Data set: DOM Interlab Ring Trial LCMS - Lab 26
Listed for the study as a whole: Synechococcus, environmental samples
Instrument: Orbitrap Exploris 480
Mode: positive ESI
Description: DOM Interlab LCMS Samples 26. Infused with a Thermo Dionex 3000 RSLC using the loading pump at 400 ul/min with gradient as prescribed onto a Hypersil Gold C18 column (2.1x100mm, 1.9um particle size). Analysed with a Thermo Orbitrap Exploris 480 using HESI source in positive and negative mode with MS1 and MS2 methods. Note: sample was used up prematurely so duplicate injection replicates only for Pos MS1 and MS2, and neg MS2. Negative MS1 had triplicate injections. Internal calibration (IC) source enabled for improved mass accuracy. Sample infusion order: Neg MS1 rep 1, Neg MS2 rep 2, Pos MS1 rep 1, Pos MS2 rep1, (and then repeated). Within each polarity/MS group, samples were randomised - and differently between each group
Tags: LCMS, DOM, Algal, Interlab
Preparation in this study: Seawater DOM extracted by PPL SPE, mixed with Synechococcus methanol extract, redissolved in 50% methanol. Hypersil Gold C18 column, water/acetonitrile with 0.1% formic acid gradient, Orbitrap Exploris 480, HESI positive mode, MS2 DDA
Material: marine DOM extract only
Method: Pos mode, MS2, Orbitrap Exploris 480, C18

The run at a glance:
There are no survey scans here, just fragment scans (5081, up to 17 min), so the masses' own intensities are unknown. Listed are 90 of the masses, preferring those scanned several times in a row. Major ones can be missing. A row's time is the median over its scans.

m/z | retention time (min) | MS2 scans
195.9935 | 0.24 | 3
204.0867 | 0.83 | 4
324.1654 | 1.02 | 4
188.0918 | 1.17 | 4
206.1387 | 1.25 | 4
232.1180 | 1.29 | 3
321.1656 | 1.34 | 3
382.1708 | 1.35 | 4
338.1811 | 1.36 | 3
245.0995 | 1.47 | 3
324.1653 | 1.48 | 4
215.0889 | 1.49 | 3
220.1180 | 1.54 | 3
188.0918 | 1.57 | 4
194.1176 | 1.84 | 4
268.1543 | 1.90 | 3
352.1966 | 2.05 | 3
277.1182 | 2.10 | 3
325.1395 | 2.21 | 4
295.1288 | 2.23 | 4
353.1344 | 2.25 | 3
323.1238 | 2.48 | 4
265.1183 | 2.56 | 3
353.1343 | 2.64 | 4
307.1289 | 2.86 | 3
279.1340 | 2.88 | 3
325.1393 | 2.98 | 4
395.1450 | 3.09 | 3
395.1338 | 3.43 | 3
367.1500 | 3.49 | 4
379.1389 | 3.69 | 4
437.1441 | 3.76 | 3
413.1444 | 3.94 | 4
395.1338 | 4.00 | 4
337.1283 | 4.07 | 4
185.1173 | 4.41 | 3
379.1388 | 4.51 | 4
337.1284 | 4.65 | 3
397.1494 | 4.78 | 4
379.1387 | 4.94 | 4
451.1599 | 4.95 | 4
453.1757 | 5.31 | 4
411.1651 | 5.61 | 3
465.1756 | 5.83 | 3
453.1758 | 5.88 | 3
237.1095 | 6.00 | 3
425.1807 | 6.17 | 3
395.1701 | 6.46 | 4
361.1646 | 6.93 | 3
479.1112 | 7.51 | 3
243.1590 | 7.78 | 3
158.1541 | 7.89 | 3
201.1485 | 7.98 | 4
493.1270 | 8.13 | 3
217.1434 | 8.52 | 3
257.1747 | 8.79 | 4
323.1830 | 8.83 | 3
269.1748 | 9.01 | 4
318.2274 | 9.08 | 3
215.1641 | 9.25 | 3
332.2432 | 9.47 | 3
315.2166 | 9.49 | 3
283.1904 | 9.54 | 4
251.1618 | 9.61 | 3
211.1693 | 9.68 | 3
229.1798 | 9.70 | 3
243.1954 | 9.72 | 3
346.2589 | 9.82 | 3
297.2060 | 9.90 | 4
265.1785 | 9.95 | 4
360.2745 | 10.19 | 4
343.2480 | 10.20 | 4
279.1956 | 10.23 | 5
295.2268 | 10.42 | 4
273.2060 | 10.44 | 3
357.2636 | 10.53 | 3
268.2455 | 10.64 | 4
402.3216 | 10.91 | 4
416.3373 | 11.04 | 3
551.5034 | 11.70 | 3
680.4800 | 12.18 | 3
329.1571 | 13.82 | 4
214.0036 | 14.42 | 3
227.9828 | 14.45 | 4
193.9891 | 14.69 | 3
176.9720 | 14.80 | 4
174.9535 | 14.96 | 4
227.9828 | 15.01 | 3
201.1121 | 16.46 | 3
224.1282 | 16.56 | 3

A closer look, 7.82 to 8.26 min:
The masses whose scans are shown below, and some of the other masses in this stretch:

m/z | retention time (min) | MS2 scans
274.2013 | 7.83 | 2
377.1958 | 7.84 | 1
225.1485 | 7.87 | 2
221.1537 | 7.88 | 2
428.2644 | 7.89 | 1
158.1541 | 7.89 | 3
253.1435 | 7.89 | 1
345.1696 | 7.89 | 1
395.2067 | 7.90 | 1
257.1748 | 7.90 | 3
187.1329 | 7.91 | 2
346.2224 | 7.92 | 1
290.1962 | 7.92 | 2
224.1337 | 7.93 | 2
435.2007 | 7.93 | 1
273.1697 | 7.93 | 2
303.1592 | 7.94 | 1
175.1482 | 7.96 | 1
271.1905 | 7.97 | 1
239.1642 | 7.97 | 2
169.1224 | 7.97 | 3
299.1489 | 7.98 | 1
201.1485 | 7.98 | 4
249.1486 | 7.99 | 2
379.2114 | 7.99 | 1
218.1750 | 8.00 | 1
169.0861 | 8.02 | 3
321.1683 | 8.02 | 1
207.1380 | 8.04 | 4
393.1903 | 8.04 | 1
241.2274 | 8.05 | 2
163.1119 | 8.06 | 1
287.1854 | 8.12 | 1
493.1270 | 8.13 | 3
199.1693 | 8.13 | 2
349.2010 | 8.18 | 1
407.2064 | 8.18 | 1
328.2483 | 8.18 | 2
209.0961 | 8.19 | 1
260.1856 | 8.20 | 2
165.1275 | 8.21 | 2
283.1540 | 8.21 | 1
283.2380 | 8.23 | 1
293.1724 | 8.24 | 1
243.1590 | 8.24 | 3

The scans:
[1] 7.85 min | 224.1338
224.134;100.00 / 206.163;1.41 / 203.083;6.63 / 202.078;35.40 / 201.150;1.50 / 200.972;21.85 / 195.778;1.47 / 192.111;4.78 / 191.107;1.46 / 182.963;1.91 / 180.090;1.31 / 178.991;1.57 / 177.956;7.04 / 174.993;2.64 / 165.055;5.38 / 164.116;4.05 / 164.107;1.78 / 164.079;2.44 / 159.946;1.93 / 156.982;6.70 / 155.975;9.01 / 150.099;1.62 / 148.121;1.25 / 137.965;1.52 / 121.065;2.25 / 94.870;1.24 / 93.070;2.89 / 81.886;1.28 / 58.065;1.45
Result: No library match. No confident formula.

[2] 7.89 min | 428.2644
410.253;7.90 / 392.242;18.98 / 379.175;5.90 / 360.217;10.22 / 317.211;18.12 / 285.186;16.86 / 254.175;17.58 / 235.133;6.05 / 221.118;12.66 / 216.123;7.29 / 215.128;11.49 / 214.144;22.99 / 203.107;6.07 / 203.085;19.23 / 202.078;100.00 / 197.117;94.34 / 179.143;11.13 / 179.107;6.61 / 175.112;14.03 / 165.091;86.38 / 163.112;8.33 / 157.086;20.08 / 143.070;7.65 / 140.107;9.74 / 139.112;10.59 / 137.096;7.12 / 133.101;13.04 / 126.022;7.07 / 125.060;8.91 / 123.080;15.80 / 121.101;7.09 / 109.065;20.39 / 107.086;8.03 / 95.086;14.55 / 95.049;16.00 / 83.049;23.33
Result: Likely formula C22H37NO7 ([M+H]+, ion C22H38NO7+). Estimated probability 0.86.
Peak formulas, by exact mass:
  83.049 = C5H7O+
  95.049 = C6H7O+
  95.086 = C7H11+
  107.086 = C8H11+
  109.065 = C7H9O+
  121.101 = C9H13+
  125.060 = C7H9O2+
  133.101 = C10H13+
  137.096 = C9H13O+
  139.112 = C9H15O+
  140.107 = C8H14NO+
  143.070 = C7H11O3+
  157.086 = C8H13O3+
  163.112 = C11H15O+
  165.091 = C10H13O2+
  175.112 = C12H15O+
  179.107 = C11H15O2+
  179.143 = C12H19O+
  197.117 = C11H17O3+
  203.107 = C13H15O2+
  214.144 = C11H20NO3+
  215.128 = C11H19O4+
  216.123 = C10H18NO4+
  221.118 = C13H17O3+
  235.133 = C14H19O3+
  254.175 = C14H24NO3+
  285.186 = C19H25O2+
  317.211 = C20H29O3+
  360.217 = C21H30NO4+
  392.242 = C22H34NO5+
  410.253 = C22H36NO6+

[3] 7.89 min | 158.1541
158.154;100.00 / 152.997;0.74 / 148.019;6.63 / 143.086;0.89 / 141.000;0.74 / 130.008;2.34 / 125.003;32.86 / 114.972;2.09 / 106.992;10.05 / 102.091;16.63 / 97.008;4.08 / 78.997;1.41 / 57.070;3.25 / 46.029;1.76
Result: Likely formula C9H19NO ([M+H]+, ion C9H20NO+).

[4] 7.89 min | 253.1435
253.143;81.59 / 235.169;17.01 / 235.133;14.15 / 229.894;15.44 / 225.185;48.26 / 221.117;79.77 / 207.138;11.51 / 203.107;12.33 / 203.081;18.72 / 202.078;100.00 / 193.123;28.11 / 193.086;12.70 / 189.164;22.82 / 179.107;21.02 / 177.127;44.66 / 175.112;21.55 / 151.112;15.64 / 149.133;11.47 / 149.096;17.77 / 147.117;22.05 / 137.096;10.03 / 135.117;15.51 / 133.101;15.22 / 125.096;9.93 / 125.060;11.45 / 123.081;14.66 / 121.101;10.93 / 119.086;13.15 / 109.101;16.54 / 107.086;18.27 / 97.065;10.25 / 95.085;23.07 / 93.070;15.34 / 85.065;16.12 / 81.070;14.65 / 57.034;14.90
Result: The ion is C14H21O4+. Estimated probability 1.00.
Peak formulas, by exact mass:
  57.034 = C3H5O+
  81.070 = C6H9+
  85.065 = C5H9O+
  93.070 = C7H9+
  95.085 = C7H11+
  97.065 = C6H9O+
  107.086 = C8H11+
  109.101 = C8H13+
  119.086 = C9H11+
  121.101 = C9H13+
  125.060 = C7H9O2+
  125.096 = C8H13O+
  133.101 = C10H13+
  135.117 = C10H15+
  137.096 = C9H13O+
  147.117 = C11H15+
  149.096 = C10H13O+
  149.133 = C11H17+
  151.112 = C10H15O+
  175.112 = C12H15O+
  177.127 = C12H17O+
  179.107 = C11H15O2+
  193.086 = C11H13O3+
  193.123 = C12H17O2+
  203.107 = C13H15O2+
  207.138 = C13H19O2+
  221.117 = C13H17O3+
  235.133 = C14H19O3+
  253.143 = precursor

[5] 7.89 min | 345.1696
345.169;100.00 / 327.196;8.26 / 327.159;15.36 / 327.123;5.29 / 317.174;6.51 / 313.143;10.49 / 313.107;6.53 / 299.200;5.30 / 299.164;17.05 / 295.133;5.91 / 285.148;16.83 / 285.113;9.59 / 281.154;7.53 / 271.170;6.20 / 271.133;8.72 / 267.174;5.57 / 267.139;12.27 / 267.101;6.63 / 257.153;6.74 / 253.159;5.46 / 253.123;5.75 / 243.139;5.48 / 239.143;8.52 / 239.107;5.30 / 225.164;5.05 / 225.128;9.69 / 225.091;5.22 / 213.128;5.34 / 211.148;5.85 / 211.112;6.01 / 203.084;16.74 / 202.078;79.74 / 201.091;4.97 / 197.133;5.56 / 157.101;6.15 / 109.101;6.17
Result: The ion is C20H25O5+. Estimated probability 1.00.
Peak formulas, by exact mass:
  109.101 = C8H13+
  157.101 = C12H13+
  197.133 = C15H17+
  201.091 = C13H13O2+
  211.112 = C15H15O+
  211.148 = C16H19+
  213.128 = C15H17O+
  225.091 = C15H13O2+
  225.128 = C16H17O+
  225.164 = C17H21+
  239.107 = C16H15O2+
  239.143 = C17H19O+
  243.139 = C16H19O2+
  253.123 = C17H17O2+
  253.159 = C18H21O+
  257.153 = C17H21O2+
  267.101 = C17H15O3+
  267.139 = C18H19O2+
  267.174 = C19H23O+
  271.133 = C17H19O3+
  271.170 = C18H23O2+
  281.154 = C19H21O2+
  285.113 = C17H17O4+
  285.148 = C18H21O3+
  295.133 = C19H19O3+
  299.164 = C19H23O3+
  313.143 = C19H21O4+
  317.174 = C19H25O4+
  327.159 = C20H23O4+
  345.169 = precursor

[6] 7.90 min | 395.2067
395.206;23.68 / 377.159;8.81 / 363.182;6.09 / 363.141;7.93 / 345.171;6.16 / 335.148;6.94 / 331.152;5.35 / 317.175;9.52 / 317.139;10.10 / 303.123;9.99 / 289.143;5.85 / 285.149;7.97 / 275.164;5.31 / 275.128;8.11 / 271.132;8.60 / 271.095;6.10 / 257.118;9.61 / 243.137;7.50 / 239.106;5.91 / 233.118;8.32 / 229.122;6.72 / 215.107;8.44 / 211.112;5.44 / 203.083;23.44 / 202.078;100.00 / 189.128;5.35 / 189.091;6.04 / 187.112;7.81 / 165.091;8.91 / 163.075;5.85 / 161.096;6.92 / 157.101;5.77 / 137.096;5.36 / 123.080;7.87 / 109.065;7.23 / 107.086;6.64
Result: Tentative composition C21H31O7+. Estimated probability 0.53.
Peak formulas, by exact mass:
  107.086 = C8H11+
  109.065 = C7H9O+
  137.096 = C9H13O+
  157.101 = C12H13+
  161.096 = C11H13O+
  163.075 = C10H11O2+
  165.091 = C10H13O2+
  187.112 = C13H15O+
  189.091 = C12H13O2+
  189.128 = C13H17O+
  211.112 = C15H15O+
  215.107 = C14H15O2+
  229.122 = C15H17O2+
  233.118 = C14H17O3+
  243.137 = C16H19O2+
  275.128 = C16H19O4+
  275.164 = C17H23O3+
  285.149 = C18H21O3+
  289.143 = C17H21O4+
  317.139 = C18H21O5+
  317.175 = C19H25O4+
  395.206 = precursor

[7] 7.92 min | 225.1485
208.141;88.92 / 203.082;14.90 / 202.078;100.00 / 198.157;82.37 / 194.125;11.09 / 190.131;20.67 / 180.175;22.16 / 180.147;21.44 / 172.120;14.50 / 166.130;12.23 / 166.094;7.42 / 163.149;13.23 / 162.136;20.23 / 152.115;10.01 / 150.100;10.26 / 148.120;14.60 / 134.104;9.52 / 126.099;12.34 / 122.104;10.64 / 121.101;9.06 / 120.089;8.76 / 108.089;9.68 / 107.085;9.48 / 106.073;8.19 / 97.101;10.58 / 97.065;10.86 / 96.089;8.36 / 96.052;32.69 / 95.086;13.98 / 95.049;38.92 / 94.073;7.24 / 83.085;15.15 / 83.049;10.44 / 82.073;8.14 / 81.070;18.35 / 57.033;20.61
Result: Likely formula C13H20O3 ([M+H]+, ion C13H21O3+). Some main peaks are unassigned, so the spectrum may be mixed.

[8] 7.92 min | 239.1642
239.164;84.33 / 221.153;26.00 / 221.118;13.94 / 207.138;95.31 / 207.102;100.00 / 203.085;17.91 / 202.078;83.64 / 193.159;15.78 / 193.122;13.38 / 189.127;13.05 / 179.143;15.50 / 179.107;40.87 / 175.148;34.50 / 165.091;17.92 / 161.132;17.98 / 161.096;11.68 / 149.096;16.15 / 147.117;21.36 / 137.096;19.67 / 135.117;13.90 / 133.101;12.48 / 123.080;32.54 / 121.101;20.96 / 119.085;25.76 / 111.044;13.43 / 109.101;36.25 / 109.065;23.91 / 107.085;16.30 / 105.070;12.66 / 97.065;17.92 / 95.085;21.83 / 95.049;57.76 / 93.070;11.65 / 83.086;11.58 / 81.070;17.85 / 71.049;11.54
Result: Likely formula C14H22O3 ([M+H]+, ion C14H23O3+). Estimated probability 0.85.
Peak formulas, by exact mass:
  71.049 = C4H7O+
  81.070 = C6H9+
  83.086 = C6H11+
  93.070 = C7H9+
  95.049 = C6H7O+
  95.085 = C7H11+
  97.065 = C6H9O+
  105.070 = C8H9+
  107.085 = C8H11+
  109.065 = C7H9O+
  109.101 = C8H13+
  111.044 = C6H7O2+
  119.085 = C9H11+
  121.101 = C9H13+
  133.101 = C10H13+
  135.117 = C10H15+
  137.096 = C9H13O+
  147.117 = C11H15+
  149.096 = C10H13O+
  161.096 = C11H13O+
  161.132 = C12H17+
  165.091 = C10H13O2+
  175.148 = C13H19+
  179.107 = C11H15O2+
  179.143 = C12H19O+
  189.127 = C13H17O+
  193.122 = C12H17O2+
  193.159 = C13H21O+
  207.138 = C13H19O2+
  221.153 = C14H21O2+
  239.164 = precursor

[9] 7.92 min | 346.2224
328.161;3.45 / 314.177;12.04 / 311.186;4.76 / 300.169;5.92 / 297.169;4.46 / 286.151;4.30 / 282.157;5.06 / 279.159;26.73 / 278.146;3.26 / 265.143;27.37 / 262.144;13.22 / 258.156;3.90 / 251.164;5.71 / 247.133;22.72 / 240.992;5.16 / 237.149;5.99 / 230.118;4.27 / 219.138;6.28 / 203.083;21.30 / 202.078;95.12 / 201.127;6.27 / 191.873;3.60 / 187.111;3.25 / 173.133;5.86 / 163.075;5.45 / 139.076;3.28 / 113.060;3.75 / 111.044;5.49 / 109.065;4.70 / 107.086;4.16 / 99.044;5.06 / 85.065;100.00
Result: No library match. No confident formula. Low-mass fragments fit 111.044 C6H7O2+, 99.044 C5H7O2+, 85.065 C5H9O+.

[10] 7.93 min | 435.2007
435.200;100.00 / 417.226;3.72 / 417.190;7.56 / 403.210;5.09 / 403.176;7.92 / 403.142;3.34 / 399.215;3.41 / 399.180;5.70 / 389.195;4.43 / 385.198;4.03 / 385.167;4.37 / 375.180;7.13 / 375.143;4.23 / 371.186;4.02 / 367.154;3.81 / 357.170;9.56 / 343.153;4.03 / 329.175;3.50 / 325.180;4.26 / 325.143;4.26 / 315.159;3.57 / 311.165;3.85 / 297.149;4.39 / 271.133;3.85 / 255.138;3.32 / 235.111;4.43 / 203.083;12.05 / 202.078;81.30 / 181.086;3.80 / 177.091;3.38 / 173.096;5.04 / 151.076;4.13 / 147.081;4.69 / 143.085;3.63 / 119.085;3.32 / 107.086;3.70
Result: Tentative composition C23H31O8+. A better scan would help confirm this. Estimated probability 0.78.
Peak formulas, by exact mass:
  107.086 = C8H11+
  119.085 = C9H11+
  143.085 = C11H11+
  147.081 = C10H11O+
  151.076 = C9H11O2+
  173.096 = C12H13O+
  177.091 = C11H13O2+
  181.086 = C10H13O3+
  235.111 = C17H15O+
  255.138 = C17H19O2+
  271.133 = C17H19O3+
  297.149 = C19H21O3+
  311.165 = C20H23O3+
  315.159 = C19H23O4+
  325.143 = C20H21O4+
  325.180 = C21H25O3+
  329.175 = C20H25O4+
  343.153 = C20H23O5+
  357.170 = C21H25O5+
  367.154 = C22H23O5+
  371.186 = C22H27O5+
  375.143 = C20H23O7+
  375.180 = C21H27O6+
  389.195 = C22H29O6+
  399.180 = C23H27O6+
  403.176 = C22H27O7+
  417.190 = C23H29O7+
  435.200 = precursor

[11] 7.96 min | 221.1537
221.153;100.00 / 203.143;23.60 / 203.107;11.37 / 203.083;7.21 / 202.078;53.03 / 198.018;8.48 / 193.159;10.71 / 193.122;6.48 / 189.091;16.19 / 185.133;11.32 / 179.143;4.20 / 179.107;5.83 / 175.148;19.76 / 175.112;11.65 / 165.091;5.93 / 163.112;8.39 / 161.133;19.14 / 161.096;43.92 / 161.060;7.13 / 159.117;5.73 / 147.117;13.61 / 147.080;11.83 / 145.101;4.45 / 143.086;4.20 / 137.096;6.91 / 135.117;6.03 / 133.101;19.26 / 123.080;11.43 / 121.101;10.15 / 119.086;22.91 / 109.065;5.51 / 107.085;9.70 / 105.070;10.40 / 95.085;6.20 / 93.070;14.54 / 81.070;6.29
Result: The ion is C14H21O2+. Estimated probability 1.00.
Peak formulas, by exact mass:
  81.070 = C6H9+
  93.070 = C7H9+
  95.085 = C7H11+
  105.070 = C8H9+
  107.085 = C8H11+
  109.065 = C7H9O+
  119.086 = C9H11+
  121.101 = C9H13+
  133.101 = C10H13+
  135.117 = C10H15+
  137.096 = C9H13O+
  143.086 = C11H11+
  145.101 = C11H13+
  147.080 = C10H11O+
  147.117 = C11H15+
  159.117 = C12H15+
  161.096 = C11H13O+
  161.133 = C12H17+
  163.112 = C11H15O+
  165.091 = C10H13O2+
  175.112 = C12H15O+
  175.148 = C13H19+
  179.107 = C11H15O2+
  179.143 = C12H19O+
  185.133 = C14H17+
  193.122 = C12H17O2+
  193.159 = C13H21O+
  203.143 = C14H19O+
  221.153 = precursor

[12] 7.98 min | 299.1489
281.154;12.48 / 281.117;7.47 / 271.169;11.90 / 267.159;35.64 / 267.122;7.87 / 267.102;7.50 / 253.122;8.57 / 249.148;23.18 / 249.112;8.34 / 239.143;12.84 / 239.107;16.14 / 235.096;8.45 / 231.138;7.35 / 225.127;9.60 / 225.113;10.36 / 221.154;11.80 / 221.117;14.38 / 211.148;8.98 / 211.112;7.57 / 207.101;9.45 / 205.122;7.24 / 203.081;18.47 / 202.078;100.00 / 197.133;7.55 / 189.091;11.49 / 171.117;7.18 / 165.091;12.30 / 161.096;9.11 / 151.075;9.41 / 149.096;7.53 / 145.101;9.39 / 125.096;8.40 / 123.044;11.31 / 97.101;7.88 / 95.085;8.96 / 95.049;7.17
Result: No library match. No confident formula. Low-mass fragments fit 165.091 C10H13O2+, 151.075 C9H11O2+, 149.096 C10H13O+, 145.101 C11H13+, 125.096 C8H13O+, 123.044 C7H7O2+, 97.101 C7H13+, 95.085 C7H11+, 95.049 C6H7O+.

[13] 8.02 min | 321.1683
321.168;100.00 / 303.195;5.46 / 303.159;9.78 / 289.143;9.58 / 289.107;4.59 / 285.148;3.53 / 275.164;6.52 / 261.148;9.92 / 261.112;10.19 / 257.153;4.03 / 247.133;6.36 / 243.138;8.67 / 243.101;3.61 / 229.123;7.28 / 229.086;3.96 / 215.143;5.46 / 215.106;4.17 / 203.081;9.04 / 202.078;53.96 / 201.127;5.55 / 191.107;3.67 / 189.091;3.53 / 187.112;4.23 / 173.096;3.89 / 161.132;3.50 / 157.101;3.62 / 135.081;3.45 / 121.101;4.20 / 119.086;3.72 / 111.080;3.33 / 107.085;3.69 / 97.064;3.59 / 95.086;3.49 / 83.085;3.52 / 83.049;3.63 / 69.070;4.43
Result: Tentative composition C16H26NaO5+. This ion alone may not settle the call.

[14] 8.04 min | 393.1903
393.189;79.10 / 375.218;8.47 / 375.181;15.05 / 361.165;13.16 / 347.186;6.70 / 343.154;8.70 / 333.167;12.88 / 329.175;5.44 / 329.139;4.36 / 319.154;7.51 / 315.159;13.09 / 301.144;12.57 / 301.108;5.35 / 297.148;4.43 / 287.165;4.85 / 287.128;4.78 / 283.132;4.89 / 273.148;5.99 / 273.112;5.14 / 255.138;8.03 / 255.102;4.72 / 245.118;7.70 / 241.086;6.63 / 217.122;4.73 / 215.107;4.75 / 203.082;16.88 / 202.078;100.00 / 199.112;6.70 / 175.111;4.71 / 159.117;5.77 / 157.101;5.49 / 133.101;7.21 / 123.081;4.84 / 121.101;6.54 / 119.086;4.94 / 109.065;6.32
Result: Likely formula C21H28O7 ([M+H]+, ion C21H29O7+). Estimated probability 0.71.
Peak formulas, by exact mass:
  109.065 = C7H9O+
  119.086 = C9H11+
  121.101 = C9H13+
  133.101 = C10H13+
  157.101 = C12H13+
  159.117 = C12H15+
  175.111 = C12H15O+
  199.112 = C14H15O+
  215.107 = C14H15O2+
  217.122 = C14H17O2+
  245.118 = C15H17O3+
  255.138 = C17H19O2+
  273.112 = C16H17O4+
  273.148 = C17H21O3+
  287.128 = C17H19O4+
  287.165 = C18H23O3+
  297.148 = C19H21O3+
  301.144 = C18H21O4+
  315.159 = C19H23O4+
  319.154 = C18H23O5+
  329.139 = C19H21O5+
  329.175 = C20H25O4+
  343.154 = C20H23O5+
  361.165 = C20H25O6+
  375.181 = C21H27O6+
  393.189 = precursor

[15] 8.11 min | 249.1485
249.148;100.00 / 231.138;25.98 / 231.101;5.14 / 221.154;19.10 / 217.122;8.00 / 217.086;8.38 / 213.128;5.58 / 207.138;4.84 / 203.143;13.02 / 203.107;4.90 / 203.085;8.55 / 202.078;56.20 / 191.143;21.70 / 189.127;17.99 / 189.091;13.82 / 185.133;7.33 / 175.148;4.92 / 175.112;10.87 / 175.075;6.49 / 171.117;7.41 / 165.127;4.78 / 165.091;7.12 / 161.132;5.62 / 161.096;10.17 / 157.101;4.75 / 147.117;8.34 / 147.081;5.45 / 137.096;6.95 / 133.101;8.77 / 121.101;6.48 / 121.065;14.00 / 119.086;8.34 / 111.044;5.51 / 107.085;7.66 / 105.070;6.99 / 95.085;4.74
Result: Likely formula C15H20O3 ([M+H]+, ion C15H21O3+). Estimated probability 0.91.
Peak formulas, by exact mass:
  95.085 = C7H11+
  105.070 = C8H9+
  107.085 = C8H11+
  111.044 = C6H7O2+
  119.086 = C9H11+
  121.065 = C8H9O+
  121.101 = C9H13+
  133.101 = C10H13+
  137.096 = C9H13O+
  147.081 = C10H11O+
  147.117 = C11H15+
  157.101 = C12H13+
  161.096 = C11H13O+
  161.132 = C12H17+
  165.091 = C10H13O2+
  165.127 = C11H17O+
  171.117 = C13H15+
  175.075 = C11H11O2+
  175.112 = C12H15O+
  175.148 = C13H19+
  185.133 = C14H17+
  189.091 = C12H13O2+
  189.127 = C13H17O+
  191.143 = C13H19O+
  203.107 = C13H15O2+
  203.143 = C14H19O+
  207.138 = C13H19O2+
  213.128 = C15H17O+
  217.122 = C14H17O2+
  221.154 = C14H21O2+
  231.138 = C15H19O2+
  249.148 = precursor

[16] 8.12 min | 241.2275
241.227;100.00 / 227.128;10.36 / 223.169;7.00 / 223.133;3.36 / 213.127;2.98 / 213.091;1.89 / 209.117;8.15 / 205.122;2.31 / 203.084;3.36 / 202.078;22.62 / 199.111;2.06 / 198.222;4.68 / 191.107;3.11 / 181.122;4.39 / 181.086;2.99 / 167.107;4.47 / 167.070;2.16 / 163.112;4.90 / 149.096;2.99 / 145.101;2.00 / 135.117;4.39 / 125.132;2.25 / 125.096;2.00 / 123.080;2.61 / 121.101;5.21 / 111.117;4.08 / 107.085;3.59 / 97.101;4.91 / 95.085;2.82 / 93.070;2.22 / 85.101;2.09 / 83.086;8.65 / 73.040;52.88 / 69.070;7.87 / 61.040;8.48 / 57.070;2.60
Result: Likely formula C14H28N2O ([M+H]+, ion C14H29N2O+). A better scan would help confirm this. Estimated probability 0.84.
Peak formulas, by exact mass:
  57.070 = C4H9+
  69.070 = C5H9+
  73.040 = C2H5N2O+
  83.086 = C6H11+
  93.070 = C7H9+
  95.085 = C7H11+
  97.101 = C7H13+
  107.085 = C8H11+
  111.117 = C8H15+
  121.101 = C9H13+
  125.132 = C9H17+
  198.222 = C13H28N+
  241.227 = precursor
Chance of each structure for C14H28N2O [M+H]+:
  4-undecylimidazolidin-2-one, CCCCCCCCCCCC1CNC(=O)N1 (7%)
  5,5-dipentyl-1,3-diazinan-2-one, CCCCCC1(CCCCC)CNC(=O)NC1 (6%)
  4,5,6-tri(propan-2-yl)-1,3-diazepan-2-one, CC(C)C1CNC(=O)NC(C(C)C)C1C(C)C (3%)
  CCCCCC1(CCCCC)CCNC(=O)N1 (in silico) (3%)
  none of these (81%)

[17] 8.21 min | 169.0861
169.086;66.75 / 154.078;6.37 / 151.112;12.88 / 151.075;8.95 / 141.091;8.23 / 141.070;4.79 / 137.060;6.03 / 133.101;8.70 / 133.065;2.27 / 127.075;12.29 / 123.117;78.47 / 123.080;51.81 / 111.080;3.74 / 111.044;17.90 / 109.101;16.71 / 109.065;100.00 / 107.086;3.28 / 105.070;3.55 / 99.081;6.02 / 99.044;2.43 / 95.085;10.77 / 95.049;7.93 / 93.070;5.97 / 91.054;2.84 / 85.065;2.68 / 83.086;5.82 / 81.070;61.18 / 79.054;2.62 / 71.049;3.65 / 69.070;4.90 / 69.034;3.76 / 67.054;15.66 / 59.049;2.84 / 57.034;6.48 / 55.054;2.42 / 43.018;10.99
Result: Likely formula C9H12O3 ([M+H]+, ion C9H13O3+). Estimated probability 0.75.
Peak formulas, by exact mass:
  43.018 = C2H3O+
  57.034 = C3H5O+
  67.054 = C5H7+
  69.070 = C5H9+
  81.070 = C6H9+
  83.086 = C6H11+
  93.070 = C7H9+
  95.049 = C6H7O+
  95.085 = C7H11+
  99.081 = C6H11O+
  109.065 = C7H9O+
  111.044 = C6H7O2+
  127.075 = C7H11O2+
  137.060 = C8H9O2+
  141.091 = C8H13O2+
  151.075 = C9H11O2+
  169.086 = precursor

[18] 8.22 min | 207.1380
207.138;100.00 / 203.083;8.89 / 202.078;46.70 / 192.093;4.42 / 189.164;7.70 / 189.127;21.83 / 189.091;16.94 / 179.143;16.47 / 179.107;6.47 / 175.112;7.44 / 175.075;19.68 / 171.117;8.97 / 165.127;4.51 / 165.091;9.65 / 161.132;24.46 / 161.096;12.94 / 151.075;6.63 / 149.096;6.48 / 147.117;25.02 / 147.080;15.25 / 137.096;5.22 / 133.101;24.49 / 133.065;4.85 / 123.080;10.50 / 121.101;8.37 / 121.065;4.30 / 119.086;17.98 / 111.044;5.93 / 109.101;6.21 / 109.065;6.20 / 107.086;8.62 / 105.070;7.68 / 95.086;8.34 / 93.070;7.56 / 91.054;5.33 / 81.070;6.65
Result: The ion is C13H19O2+. Estimated probability 0.99.
Peak formulas, by exact mass:
  81.070 = C6H9+
  91.054 = C7H7+
  93.070 = C7H9+
  95.086 = C7H11+
  105.070 = C8H9+
  107.086 = C8H11+
  109.065 = C7H9O+
  109.101 = C8H13+
  111.044 = C6H7O2+
  119.086 = C9H11+
  121.065 = C8H9O+
  121.101 = C9H13+
  133.065 = C9H9O+
  133.101 = C10H13+
  137.096 = C9H13O+
  147.080 = C10H11O+
  147.117 = C11H15+
  149.096 = C10H13O+
  151.075 = C9H11O2+
  161.096 = C11H13O+
  161.132 = C12H17+
  165.091 = C10H13O2+
  165.127 = C11H17O+
  171.117 = C13H15+
  175.112 = C12H15O+
  179.107 = C11H15O2+
  179.143 = C12H19O+
  189.127 = C13H17O+
  207.138 = precursor

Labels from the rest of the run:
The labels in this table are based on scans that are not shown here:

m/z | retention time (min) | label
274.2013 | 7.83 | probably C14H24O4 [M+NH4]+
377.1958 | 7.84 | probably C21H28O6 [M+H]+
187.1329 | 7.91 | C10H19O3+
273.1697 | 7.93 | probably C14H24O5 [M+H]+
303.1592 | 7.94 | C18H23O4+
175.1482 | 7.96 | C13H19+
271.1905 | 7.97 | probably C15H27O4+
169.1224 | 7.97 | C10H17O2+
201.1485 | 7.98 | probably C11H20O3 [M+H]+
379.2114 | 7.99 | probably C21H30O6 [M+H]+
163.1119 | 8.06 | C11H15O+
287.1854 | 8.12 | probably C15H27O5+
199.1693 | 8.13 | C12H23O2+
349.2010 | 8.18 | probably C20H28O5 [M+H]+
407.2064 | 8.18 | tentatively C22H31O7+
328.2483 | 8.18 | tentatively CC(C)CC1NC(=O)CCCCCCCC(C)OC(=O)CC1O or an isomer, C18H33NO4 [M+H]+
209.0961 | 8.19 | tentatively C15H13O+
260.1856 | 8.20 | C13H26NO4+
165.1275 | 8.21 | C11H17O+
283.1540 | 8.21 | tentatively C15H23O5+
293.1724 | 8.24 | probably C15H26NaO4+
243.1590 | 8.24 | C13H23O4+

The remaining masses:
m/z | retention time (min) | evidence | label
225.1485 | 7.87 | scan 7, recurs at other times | probably C13H20O3 [M+H]+ (the spectrum may be mixed) (perhaps background, or a peak's tail)
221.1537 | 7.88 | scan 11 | C14H21O2+
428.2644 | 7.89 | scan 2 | probably C22H37NO7 [M+H]+
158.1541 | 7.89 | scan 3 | probably C9H19NO [M+H]+
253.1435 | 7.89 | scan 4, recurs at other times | C14H21O4+ (perhaps background, or a peak's tail)
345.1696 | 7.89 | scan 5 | C20H25O5+
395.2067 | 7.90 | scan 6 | tentatively C21H31O7+
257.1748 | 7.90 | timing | probably [M+H]+ of the molecule that gives 274.2013 (C14H24O4)
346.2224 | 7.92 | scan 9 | unlabelled
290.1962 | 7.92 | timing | probably [M+NH4]+ of the molecule that gives 273.1697 (C14H24O5)
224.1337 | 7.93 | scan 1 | unlabelled
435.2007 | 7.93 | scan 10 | tentatively C23H31O8+
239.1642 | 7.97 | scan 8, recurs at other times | probably C14H22O3 [M+H]+ (perhaps background, or a peak's tail)
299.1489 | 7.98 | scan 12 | unlabelled
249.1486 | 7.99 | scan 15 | probably C15H20O3 [M+H]+
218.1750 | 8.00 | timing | probably [M+NH4]+ of the molecule that gives 201.1485 (C11H20O3)
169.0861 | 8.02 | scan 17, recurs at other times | probably C9H12O3 [M+H]+ (perhaps background, or a peak's tail)
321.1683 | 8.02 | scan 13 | tentatively C16H26NaO5+
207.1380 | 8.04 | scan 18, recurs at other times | C13H19O2+ (perhaps background, or a peak's tail)
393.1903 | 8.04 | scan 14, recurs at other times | probably C21H28O7 [M+H]+ (perhaps background, or a peak's tail)
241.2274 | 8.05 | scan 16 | probably C14H28N2O [M+H]+
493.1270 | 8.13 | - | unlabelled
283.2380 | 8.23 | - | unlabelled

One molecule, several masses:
- At 7.83 min, 2 masses probably come from one molecule, C14H24O4: 274.2013 [M+NH4]+ and 257.1748 [M+H]+.
- At 7.93 min, 2 masses probably come from one molecule, C14H24O5: 273.1697 [M+H]+ and 290.1962 [M+NH4]+.
- At 7.98 min, 2 masses probably come from one molecule, C11H20O3: 201.1485 [M+H]+ and 218.1750 [M+NH4]+.